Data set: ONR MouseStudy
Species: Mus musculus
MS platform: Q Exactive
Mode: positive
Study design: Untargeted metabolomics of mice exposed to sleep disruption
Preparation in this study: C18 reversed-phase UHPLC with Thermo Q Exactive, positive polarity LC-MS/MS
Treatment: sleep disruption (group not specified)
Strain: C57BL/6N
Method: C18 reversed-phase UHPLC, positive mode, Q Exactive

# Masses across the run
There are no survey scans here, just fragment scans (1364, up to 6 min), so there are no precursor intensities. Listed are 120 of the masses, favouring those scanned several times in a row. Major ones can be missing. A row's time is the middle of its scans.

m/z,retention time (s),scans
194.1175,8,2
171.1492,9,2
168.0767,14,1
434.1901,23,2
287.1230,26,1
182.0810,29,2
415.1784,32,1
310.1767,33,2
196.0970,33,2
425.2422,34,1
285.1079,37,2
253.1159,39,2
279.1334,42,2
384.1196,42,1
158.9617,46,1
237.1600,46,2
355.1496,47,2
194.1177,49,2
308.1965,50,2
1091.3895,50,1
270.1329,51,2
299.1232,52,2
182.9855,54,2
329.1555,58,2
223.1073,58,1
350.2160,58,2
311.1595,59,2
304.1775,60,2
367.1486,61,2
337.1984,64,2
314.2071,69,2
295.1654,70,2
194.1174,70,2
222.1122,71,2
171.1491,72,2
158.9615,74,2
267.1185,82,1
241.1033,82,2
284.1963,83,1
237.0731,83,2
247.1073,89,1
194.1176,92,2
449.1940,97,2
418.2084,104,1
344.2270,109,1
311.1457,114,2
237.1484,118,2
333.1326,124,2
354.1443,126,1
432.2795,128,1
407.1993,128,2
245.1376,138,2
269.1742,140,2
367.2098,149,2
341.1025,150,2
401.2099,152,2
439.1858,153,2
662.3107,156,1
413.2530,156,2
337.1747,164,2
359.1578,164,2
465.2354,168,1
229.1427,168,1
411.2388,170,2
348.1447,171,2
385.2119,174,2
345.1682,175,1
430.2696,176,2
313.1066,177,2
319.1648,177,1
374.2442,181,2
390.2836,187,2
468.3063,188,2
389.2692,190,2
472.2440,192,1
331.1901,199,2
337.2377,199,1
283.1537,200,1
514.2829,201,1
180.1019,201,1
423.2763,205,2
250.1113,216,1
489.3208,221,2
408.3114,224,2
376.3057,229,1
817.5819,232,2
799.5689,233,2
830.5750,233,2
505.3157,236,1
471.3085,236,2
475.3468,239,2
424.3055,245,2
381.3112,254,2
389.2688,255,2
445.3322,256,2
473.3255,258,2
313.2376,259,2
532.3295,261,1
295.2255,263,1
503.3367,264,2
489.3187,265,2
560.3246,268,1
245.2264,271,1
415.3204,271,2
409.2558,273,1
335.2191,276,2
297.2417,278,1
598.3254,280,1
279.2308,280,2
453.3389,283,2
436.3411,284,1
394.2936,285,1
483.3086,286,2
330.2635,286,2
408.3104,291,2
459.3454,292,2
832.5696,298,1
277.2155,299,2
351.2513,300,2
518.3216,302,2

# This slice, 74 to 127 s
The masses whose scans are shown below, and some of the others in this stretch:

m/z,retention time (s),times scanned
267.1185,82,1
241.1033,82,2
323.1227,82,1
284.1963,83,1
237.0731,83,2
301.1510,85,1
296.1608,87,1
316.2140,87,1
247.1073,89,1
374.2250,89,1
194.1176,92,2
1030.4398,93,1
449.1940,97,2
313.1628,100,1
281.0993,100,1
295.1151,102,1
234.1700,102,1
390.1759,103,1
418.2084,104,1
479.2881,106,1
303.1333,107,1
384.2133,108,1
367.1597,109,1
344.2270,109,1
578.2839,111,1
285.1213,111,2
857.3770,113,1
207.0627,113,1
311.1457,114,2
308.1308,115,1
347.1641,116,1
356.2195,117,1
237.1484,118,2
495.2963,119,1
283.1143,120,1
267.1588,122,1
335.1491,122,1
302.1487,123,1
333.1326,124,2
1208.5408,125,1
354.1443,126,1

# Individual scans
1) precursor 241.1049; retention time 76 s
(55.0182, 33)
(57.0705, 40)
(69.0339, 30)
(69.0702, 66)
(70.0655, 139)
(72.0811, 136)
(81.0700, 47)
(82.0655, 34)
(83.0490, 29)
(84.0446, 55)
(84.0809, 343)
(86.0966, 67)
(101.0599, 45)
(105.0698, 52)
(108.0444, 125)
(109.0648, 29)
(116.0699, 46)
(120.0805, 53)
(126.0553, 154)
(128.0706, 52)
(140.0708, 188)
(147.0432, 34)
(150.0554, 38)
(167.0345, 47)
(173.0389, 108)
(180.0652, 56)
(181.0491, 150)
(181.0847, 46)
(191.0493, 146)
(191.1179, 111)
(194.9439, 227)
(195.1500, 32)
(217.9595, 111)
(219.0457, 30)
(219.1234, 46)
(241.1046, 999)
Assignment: Mass differences fit C2H4O2 to 181.0847. Low-mass fragments fit 120.0805 C8H10N+, 116.0699 C5H10NO2+, 105.0698 C8H9+, 101.0599 C5H9O2+, 86.0966 C5H12N+, 84.0809 C5H10N+, 84.0446 C4H6NO+, 82.0655 C5H8N+, 81.0700 C6H9+, 72.0811 C4H10N+, 70.0655 C4H8N+, 69.0702 C5H9+, 69.0339 C4H5O+, 57.0705 C4H9+, 55.0182 C3H3O+. Commonly read as 120.0805 (phenylalanine immonium), 86.0966 (leucine or isoleucine immonium), 84.0809 (lysine or pipecolate immonium), though other structures fit. Formula: undetermined. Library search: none.

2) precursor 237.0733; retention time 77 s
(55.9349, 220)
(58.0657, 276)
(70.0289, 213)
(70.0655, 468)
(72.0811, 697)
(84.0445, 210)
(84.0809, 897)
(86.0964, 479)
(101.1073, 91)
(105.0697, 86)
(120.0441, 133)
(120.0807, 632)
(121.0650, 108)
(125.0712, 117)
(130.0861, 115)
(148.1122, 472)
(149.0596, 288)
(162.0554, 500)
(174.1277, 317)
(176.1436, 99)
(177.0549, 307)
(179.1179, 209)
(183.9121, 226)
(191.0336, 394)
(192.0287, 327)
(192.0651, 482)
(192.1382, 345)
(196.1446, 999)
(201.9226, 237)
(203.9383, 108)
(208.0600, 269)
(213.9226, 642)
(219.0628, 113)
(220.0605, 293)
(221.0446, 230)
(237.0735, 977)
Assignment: Mass differences fit H2O to 219.0628. Low-mass fragments fit 125.0712 C6H9N2O+, 121.0650 C8H9O+, 105.0697 C8H9+, 101.1073 C5H13N2+, 86.0964 C5H12N+, 84.0809 C5H10N+, 84.0445 C4H6NO+, 72.0811 C4H10N+, 70.0655 C4H8N+, 70.0289 C3H4NO+, 58.0657 C3H8N+. Commonly read as 86.0964 (leucine or isoleucine immonium), 84.0809 (lysine or pipecolate immonium), 84.0445 (glutamate or glutamine fragment), though other structures fit. Formula: undetermined. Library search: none.

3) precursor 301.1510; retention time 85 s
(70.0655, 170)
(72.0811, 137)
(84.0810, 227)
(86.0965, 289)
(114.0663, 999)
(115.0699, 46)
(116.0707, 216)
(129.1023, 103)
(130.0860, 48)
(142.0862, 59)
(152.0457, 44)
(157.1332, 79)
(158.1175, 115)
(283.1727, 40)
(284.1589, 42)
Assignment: Ion C12H21N4O5+, likely [M+H]+ of C12H20N4O5; structure open.
Annotated peaks:
m/z 70.0655 C4H8N+
m/z 72.0811 C4H10N+
m/z 84.0810 C5H10N+
m/z 86.0965 C5H12N+
m/z 114.0663 C4H8N3O+
m/z 129.1023 C6H13N2O+
m/z 130.0860 C6H12NO2+
m/z 142.0862 C7H12NO2+
m/z 152.0457 C6H6N3O2+
m/z 157.1332 C8H17N2O+
m/z 158.1175 C8H16NO2+

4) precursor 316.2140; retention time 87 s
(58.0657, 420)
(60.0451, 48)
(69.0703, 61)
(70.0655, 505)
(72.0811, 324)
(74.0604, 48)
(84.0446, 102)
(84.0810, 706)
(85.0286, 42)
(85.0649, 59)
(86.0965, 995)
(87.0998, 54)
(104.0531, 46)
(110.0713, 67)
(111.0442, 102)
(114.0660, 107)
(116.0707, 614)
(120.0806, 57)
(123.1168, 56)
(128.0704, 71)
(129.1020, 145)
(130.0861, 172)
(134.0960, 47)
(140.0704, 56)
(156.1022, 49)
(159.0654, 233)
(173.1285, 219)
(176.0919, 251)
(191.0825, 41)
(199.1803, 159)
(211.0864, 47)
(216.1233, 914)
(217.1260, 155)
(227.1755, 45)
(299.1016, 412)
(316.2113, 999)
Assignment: Low-mass fragments fit 123.1168 C9H15+, 116.0707 C5H10NO2+, 114.0660 C4H8N3O+, 111.0442 C6H7O2+, 86.0965 C5H12N+, 84.0810 C5H10N+, 84.0446 C4H6NO+, 72.0811 C4H10N+, 70.0655 C4H8N+, 69.0703 C5H9+, 58.0657 C3H8N+. Commonly read as 86.0965 (leucine or isoleucine immonium), 84.0810 (lysine or pipecolate immonium), 70.0655 (proline immonium), though other structures fit. Formula: undetermined. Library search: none.

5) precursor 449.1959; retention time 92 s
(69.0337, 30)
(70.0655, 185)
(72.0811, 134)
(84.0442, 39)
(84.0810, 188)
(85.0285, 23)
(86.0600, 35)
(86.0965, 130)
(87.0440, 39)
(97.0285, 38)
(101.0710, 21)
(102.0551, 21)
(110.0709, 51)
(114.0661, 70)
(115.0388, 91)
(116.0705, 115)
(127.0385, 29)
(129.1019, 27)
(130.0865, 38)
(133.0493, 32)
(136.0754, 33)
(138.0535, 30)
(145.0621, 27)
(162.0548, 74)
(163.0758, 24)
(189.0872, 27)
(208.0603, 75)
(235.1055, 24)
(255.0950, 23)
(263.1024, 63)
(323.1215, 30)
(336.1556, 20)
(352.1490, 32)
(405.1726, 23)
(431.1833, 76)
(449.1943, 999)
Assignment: Low-mass fragments fit 130.0865 C6H12NO2+, 116.0705 C5H10NO2+, 115.0388 C5H7O3+, 110.0709 C5H8N3+, 102.0551 C4H8NO2+, 101.0710 C4H9N2O+, 87.0440 C4H7O2+, 86.0965 C5H12N+, 86.0600 C4H8NO+, 85.0285 C4H5O2+, 84.0810 C5H10N+, 84.0442 C4H6NO+, 72.0811 C4H10N+, 70.0655 C4H8N+, 69.0337 C4H5O+. Commonly read as 110.0709 (histidine immonium), 86.0965 (leucine or isoleucine immonium), 84.0810 (lysine or pipecolate immonium), though other structures fit. Formula candidates: C20H29N6O4S+, score 0.26. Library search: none.

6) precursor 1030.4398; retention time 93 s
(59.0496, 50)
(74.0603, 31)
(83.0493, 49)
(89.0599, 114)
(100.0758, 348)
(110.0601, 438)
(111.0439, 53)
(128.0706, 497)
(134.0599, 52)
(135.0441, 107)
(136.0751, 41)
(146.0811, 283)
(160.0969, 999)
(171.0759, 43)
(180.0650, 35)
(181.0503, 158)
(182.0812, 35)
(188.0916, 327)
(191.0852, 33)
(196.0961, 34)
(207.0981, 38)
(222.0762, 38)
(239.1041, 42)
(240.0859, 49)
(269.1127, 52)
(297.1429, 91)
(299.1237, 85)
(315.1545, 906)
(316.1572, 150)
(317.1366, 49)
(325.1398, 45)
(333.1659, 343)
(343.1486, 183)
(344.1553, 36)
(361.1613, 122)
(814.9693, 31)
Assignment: Low-mass fragments fit 146.0811 C6H12NO3+, 89.0599 C4H9O2+. Formula: undetermined. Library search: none.

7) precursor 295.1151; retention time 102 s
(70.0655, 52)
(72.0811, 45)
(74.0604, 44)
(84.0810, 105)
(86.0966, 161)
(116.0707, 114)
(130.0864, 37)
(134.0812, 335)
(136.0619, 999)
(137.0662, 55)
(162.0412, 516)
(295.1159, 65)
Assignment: Ion C11H15N6O4+, likely [M+H]+ of C11H14N6O4; structure open.
Possible structures for C11H14N6O4 [M+H]+ (probability):
COC(=O)C(NC(=O)Nc1ncnc2nc[nH]c12)C(C)O (in silico): 0.21
something else: 0.79
Annotated peaks:
m/z 70.0655 C4H8N+
m/z 72.0811 C4H10N+
m/z 74.0604 C3H8NO+
m/z 84.0810 C5H10N+
m/z 86.0966 C5H12N+
m/z 116.0707 C5H10NO2+
m/z 134.0812 C5H12NO3+
m/z 136.0619 C5H6N5+
m/z 162.0412 C6H4N5O+
m/z 295.1159 C11H15N6O4+ precursor

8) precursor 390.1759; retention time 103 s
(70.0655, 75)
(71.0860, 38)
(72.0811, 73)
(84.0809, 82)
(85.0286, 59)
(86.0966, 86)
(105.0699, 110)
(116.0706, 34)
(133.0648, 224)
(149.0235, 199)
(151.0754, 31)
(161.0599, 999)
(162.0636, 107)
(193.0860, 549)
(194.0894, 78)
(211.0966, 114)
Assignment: Ion formula C17H28NO9+; adduct and structure open. Class: Organooxygen compounds.
Annotated peaks:
m/z 85.0286 C4H5O2+
m/z 105.0699 C8H9+
m/z 133.0648 C9H9O+
m/z 149.0235 C8H5O3+
m/z 161.0599 C10H9O2+
m/z 193.0860 C11H13O3+
m/z 211.0966 C11H15O4+

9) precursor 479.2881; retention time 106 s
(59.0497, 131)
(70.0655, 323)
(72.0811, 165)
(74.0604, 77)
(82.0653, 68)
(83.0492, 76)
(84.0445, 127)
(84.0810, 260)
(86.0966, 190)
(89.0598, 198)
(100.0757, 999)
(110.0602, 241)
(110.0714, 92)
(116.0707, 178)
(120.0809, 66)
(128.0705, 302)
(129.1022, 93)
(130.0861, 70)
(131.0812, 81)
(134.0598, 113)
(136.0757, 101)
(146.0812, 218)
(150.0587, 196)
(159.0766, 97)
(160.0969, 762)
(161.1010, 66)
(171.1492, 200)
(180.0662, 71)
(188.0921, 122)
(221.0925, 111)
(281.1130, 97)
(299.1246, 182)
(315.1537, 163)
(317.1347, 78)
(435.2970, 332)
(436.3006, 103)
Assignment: Mass differences fit CO2 to 435.2970. Low-mass fragments fit 146.0812 C6H12NO3+, 131.0812 C5H11N2O2+, 120.0809 C8H10N+, 116.0707 C5H10NO2+, 89.0598 C4H9O2+, 86.0966 C5H12N+, 84.0810 C5H10N+, 84.0445 C4H6NO+, 82.0653 C5H8N+, 74.0604 C3H8NO+, 72.0811 C4H10N+, 70.0655 C4H8N+, 59.0497 C3H7O+. Commonly read as 89.0598 (polyethylene glycol unit), 86.0966 (leucine or isoleucine immonium), 84.0810 (lysine or pipecolate immonium), though other structures fit. Formula: undetermined. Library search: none.

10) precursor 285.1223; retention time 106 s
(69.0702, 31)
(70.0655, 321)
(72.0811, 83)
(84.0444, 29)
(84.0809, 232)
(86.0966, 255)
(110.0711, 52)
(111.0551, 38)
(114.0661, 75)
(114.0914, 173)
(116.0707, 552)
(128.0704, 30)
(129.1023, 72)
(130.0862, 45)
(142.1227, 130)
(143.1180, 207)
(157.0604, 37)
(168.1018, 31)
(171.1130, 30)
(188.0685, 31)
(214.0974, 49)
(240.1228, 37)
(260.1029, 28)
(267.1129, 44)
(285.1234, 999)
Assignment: Formula candidates: C16H17N2O3+, score 0.77. If right, neutral C16H16N2O3, [M+H]+. If C16H17N2O3+: assigned ions: 267.1129 C16H15N2O2+, 157.0604 C6H9N2O3+, 130.0862 C6H12NO2+, 128.0704 C6H10NO2+, 116.0707 C5H10NO2+, 114.0914 C6H12NO+, 111.0551 C5H7N2O+, 84.0809 C5H10N+, 84.0444 C4H6NO+, 72.0811 C4H10N+, 70.0655 C4H8N+, 69.0702 C5H9+. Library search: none.

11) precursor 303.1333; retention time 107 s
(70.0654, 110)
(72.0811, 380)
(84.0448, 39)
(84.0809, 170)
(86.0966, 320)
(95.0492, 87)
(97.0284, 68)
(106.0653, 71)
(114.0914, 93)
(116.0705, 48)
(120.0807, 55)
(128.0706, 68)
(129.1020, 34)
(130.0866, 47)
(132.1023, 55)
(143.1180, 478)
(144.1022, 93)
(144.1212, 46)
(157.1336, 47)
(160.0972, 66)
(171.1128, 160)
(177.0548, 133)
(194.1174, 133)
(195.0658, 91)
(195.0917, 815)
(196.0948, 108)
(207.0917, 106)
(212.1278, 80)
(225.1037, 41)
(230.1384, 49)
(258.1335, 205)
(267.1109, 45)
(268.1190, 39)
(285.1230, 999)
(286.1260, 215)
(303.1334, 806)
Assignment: [M+H]+ of C16H18N2O4; best candidate, uncertain: Aspergillspin B, OCC(O)C(O)CC(O)c1nccc2c1[nH]c1ccccc12.
Possible structures for C16H18N2O4 [M+H]+ (probability):
Aspergillspin B, OCC(O)C(O)CC(O)c1nccc2c1[nH]c1ccccc12: 0.51
something else: 0.49
Annotated peaks:
m/z 70.0654 C4H8N+
m/z 72.0811 C4H10N+
m/z 84.0809 C5H10N+
m/z 86.0966 C5H12N+
m/z 95.0492 C6H7O+
m/z 97.0284 C5H5O2+
m/z 106.0653 C7H8N+
m/z 114.0914 C6H12NO+
m/z 116.0705 C5H10NO2+
m/z 120.0807 C8H10N+
m/z 128.0706 C6H10NO2+
m/z 130.0866 C6H12NO2+
m/z 132.1023 C6H14NO2+
m/z 144.1022 C7H14NO2+
m/z 160.0972 C7H14NO3+
m/z 171.1128 C8H15N2O2+
m/z 177.0548 C10H9O3+
m/z 194.1174 C11H16NO2+
m/z 195.0658 C10H11O4+
m/z 195.0917 C13H11N2+
m/z 207.0917 C14H11N2+
m/z 285.1230 C16H17N2O3+ (loss of H2O)
m/z 303.1334 C16H19N2O4+ precursor

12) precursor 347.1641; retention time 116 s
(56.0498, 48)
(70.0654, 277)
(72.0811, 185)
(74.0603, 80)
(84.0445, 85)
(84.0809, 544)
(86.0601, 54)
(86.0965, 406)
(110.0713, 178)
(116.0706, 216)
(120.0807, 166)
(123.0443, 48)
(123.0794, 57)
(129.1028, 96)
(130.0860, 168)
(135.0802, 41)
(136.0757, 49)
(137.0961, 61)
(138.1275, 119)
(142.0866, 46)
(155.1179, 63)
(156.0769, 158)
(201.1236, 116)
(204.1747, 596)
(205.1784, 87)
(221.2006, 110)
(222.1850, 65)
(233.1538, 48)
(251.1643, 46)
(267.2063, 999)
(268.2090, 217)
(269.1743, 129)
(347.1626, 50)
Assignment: Mass differences fit SO3 to 267.2063. Low-mass fragments fit 138.1275 C9H16N+, 129.1028 C6H13N2O+, 120.0807 C8H10N+, 116.0706 C5H10NO2+, 86.0965 C5H12N+, 86.0601 C4H8NO+, 84.0809 C5H10N+, 84.0445 C4H6NO+, 74.0603 C3H8NO+, 72.0811 C4H10N+, 70.0654 C4H8N+. Commonly read as 120.0807 (phenylalanine immonium), 86.0965 (leucine or isoleucine immonium), 84.0809 (lysine or pipecolate immonium), though other structures fit. Formula: undetermined. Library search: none.

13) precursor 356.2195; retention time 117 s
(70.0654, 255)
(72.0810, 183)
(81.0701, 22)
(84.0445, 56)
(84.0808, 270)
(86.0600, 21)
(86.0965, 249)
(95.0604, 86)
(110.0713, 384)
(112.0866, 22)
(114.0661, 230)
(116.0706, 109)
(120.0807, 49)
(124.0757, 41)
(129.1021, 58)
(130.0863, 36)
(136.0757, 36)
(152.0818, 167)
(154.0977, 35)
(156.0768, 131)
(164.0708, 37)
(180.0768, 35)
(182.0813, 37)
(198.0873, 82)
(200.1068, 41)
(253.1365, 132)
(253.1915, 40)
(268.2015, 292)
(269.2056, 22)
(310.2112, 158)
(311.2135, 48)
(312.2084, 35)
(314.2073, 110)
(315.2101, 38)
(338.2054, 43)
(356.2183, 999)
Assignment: Ion formula probably C17H30N3O5+.
Annotated peaks:
m/z 70.0654 C4H8N+
m/z 72.0810 C4H10N+
m/z 81.0701 C6H9+
m/z 84.0445 C4H6NO+
m/z 84.0808 C5H10N+
m/z 86.0600 C4H8NO+
m/z 86.0965 C5H12N+
m/z 95.0604 C5H7N2+
m/z 110.0713 C5H8N3+
m/z 112.0866 C5H10N3+
m/z 114.0661 C4H8N3O+
m/z 116.0706 C5H10NO2+
m/z 120.0807 C8H10N+
m/z 124.0757 C7H10NO+
m/z 129.1021 C6H13N2O+
m/z 130.0863 C6H12NO2+
m/z 136.0757 C8H10NO+
m/z 152.0818 C7H10N3O+
m/z 154.0977 C7H12N3O+
m/z 156.0768 C6H10N3O2+
m/z 164.0708 C9H10NO2+
m/z 180.0768 C8H10N3O2+
m/z 182.0813 C9H12NO3+
m/z 198.0873 C8H12N3O3+
m/z 253.1915 C14H25N2O2+
m/z 268.2015 C14H26N3O2+ (loss of C3H4O3)
m/z 310.2112 C16H28N3O3+ (loss of CH2O2)
m/z 314.2073 C15H28N3O4+ (loss of C2H2O)
m/z 338.2054 C17H28N3O4+ (loss of H2O)
m/z 356.2183 C17H30N3O5+ precursor

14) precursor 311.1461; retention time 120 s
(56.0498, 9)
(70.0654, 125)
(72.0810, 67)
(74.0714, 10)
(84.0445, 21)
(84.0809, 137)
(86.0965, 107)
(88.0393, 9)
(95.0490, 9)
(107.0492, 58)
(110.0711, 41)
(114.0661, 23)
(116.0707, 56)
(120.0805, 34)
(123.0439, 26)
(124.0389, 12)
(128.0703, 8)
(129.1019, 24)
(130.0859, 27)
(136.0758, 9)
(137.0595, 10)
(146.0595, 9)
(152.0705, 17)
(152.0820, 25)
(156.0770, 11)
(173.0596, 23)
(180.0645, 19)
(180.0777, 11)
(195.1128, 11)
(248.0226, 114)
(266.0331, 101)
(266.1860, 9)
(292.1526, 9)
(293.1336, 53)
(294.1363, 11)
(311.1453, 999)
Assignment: Ion formula probably C12H19N6O4+. This spectrum alone may not be enough to confirm it.
Annotated peaks:
m/z 56.0498 C3H6N+
m/z 70.0654 C4H8N+
m/z 72.0810 C4H10N+
m/z 84.0445 C4H6NO+
m/z 84.0809 C5H10N+
m/z 86.0965 C5H12N+
m/z 88.0393 C3H6NO2+
m/z 95.0490 C6H7O+
m/z 107.0492 C7H7O+
m/z 110.0711 C5H8N3+
m/z 114.0661 C4H8N3O+
m/z 116.0707 C5H10NO2+
m/z 120.0805 C8H10N+
m/z 123.0439 C7H7O2+
m/z 124.0389 C6H6NO2+
m/z 128.0703 C6H10NO2+
m/z 129.1019 C6H13N2O+
m/z 130.0859 C6H12NO2+
m/z 136.0758 C8H10NO+
m/z 137.0595 C8H9O2+
m/z 146.0595 C9H8NO+
m/z 152.0705 C8H10NO2+
m/z 152.0820 C7H10N3O+
m/z 156.0770 C6H10N3O2+
m/z 195.1128 C10H15N2O2+
m/z 311.1453 C12H19N6O4+ precursor

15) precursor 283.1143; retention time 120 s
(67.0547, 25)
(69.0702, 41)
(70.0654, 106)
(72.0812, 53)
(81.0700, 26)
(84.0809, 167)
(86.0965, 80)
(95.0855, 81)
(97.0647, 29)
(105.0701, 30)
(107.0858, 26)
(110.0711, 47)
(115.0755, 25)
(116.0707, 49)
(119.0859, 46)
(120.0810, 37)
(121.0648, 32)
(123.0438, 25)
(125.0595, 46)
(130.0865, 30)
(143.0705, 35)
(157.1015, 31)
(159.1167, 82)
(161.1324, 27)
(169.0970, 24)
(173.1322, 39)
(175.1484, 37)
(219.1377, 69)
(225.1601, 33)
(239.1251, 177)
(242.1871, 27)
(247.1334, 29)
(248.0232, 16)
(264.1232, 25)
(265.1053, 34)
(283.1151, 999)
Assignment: Mass differences fit CO2 to 239.1251. Low-mass fragments fit 159.1167 C12H15+, 157.1015 C12H13+, 143.0705 C7H11O3+, 119.0859 C9H11+, 116.0707 C5H10NO2+, 115.0755 C6H11O2+, 107.0858 C8H11+, 105.0701 C8H9+, 95.0855 C7H11+, 81.0700 C6H9+, 72.0812 C4H10N+, 70.0654 C4H8N+, 69.0702 C5H9+, 67.0547 C5H7+. Commonly read as 70.0654 (proline immonium), though other structures fit. Formula: undetermined. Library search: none.

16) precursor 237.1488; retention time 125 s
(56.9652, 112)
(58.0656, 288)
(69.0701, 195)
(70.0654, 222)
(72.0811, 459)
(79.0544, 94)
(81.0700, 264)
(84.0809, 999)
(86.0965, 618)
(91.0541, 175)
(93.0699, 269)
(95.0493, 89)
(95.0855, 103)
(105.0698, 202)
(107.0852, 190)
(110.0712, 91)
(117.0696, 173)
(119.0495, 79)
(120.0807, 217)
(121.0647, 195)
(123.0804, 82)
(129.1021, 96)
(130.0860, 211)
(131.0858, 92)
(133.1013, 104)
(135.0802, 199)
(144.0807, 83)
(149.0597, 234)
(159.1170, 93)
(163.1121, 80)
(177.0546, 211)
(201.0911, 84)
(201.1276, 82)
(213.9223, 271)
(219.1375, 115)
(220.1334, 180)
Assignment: Mass differences fit H2O to 219.1375. Low-mass fragments fit 163.1121 C11H15O+, 159.1170 C12H15+, 131.0858 C10H11+, 117.0696 C9H9+, 107.0852 C8H11+, 105.0698 C8H9+, 95.0855 C7H11+, 95.0493 C6H7O+, 93.0699 C7H9+, 91.0541 C7H7+, 86.0965 C5H12N+, 84.0809 C5H10N+, 81.0700 C6H9+, 79.0544 C6H7+, 72.0811 C4H10N+, 70.0654 C4H8N+, 69.0701 C5H9+, 58.0656 C3H8N+. Commonly read as 91.0541 (benzyl or tropylium), 86.0965 (leucine or isoleucine immonium), 84.0809 (lysine or pipecolate immonium), though other structures fit. Formula: undetermined. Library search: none.

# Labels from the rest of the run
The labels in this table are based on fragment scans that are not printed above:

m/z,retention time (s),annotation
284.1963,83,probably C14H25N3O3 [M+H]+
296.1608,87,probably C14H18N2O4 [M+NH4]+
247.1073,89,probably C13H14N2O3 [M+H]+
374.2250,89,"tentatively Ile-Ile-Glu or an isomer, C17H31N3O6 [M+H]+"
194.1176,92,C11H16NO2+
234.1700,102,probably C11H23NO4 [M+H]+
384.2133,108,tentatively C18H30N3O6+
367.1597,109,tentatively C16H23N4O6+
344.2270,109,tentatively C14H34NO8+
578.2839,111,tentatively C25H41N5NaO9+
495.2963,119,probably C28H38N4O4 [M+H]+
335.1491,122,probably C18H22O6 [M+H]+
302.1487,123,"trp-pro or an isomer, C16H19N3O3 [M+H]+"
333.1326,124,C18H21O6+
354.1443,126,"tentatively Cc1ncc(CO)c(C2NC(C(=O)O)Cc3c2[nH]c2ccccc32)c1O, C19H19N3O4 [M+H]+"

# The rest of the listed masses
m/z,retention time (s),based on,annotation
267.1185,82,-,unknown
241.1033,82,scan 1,unknown
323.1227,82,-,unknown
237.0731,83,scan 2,unknown
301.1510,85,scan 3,probably C12H20N4O5 [M+H]+
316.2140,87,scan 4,unknown
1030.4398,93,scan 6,unknown
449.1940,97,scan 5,unknown
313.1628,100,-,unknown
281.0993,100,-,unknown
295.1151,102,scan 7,probably C11H14N6O4 [M+H]+
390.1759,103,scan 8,C17H28NO9+
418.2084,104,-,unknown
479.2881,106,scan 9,unknown
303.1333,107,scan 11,"tentatively Aspergillspin B, C16H18N2O4 [M+H]+"
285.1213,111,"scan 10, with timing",probably [M+H-H2O]+ of the molecule that gives 303.1333 (tentatively Aspergillspin B)
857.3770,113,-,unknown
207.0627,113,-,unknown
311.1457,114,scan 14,tentatively C12H19N6O4+
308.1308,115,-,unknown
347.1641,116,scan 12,unknown
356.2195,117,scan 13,tentatively C17H30N3O5+
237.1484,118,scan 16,unknown
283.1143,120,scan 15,unknown
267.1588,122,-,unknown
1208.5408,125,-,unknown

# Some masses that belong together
- At 107 s, 2 masses probably come from one molecule, tentatively Aspergillspin B (C16H18N2O4): 303.1333 [M+H]+ and 285.1213 [M+H-H2O]+.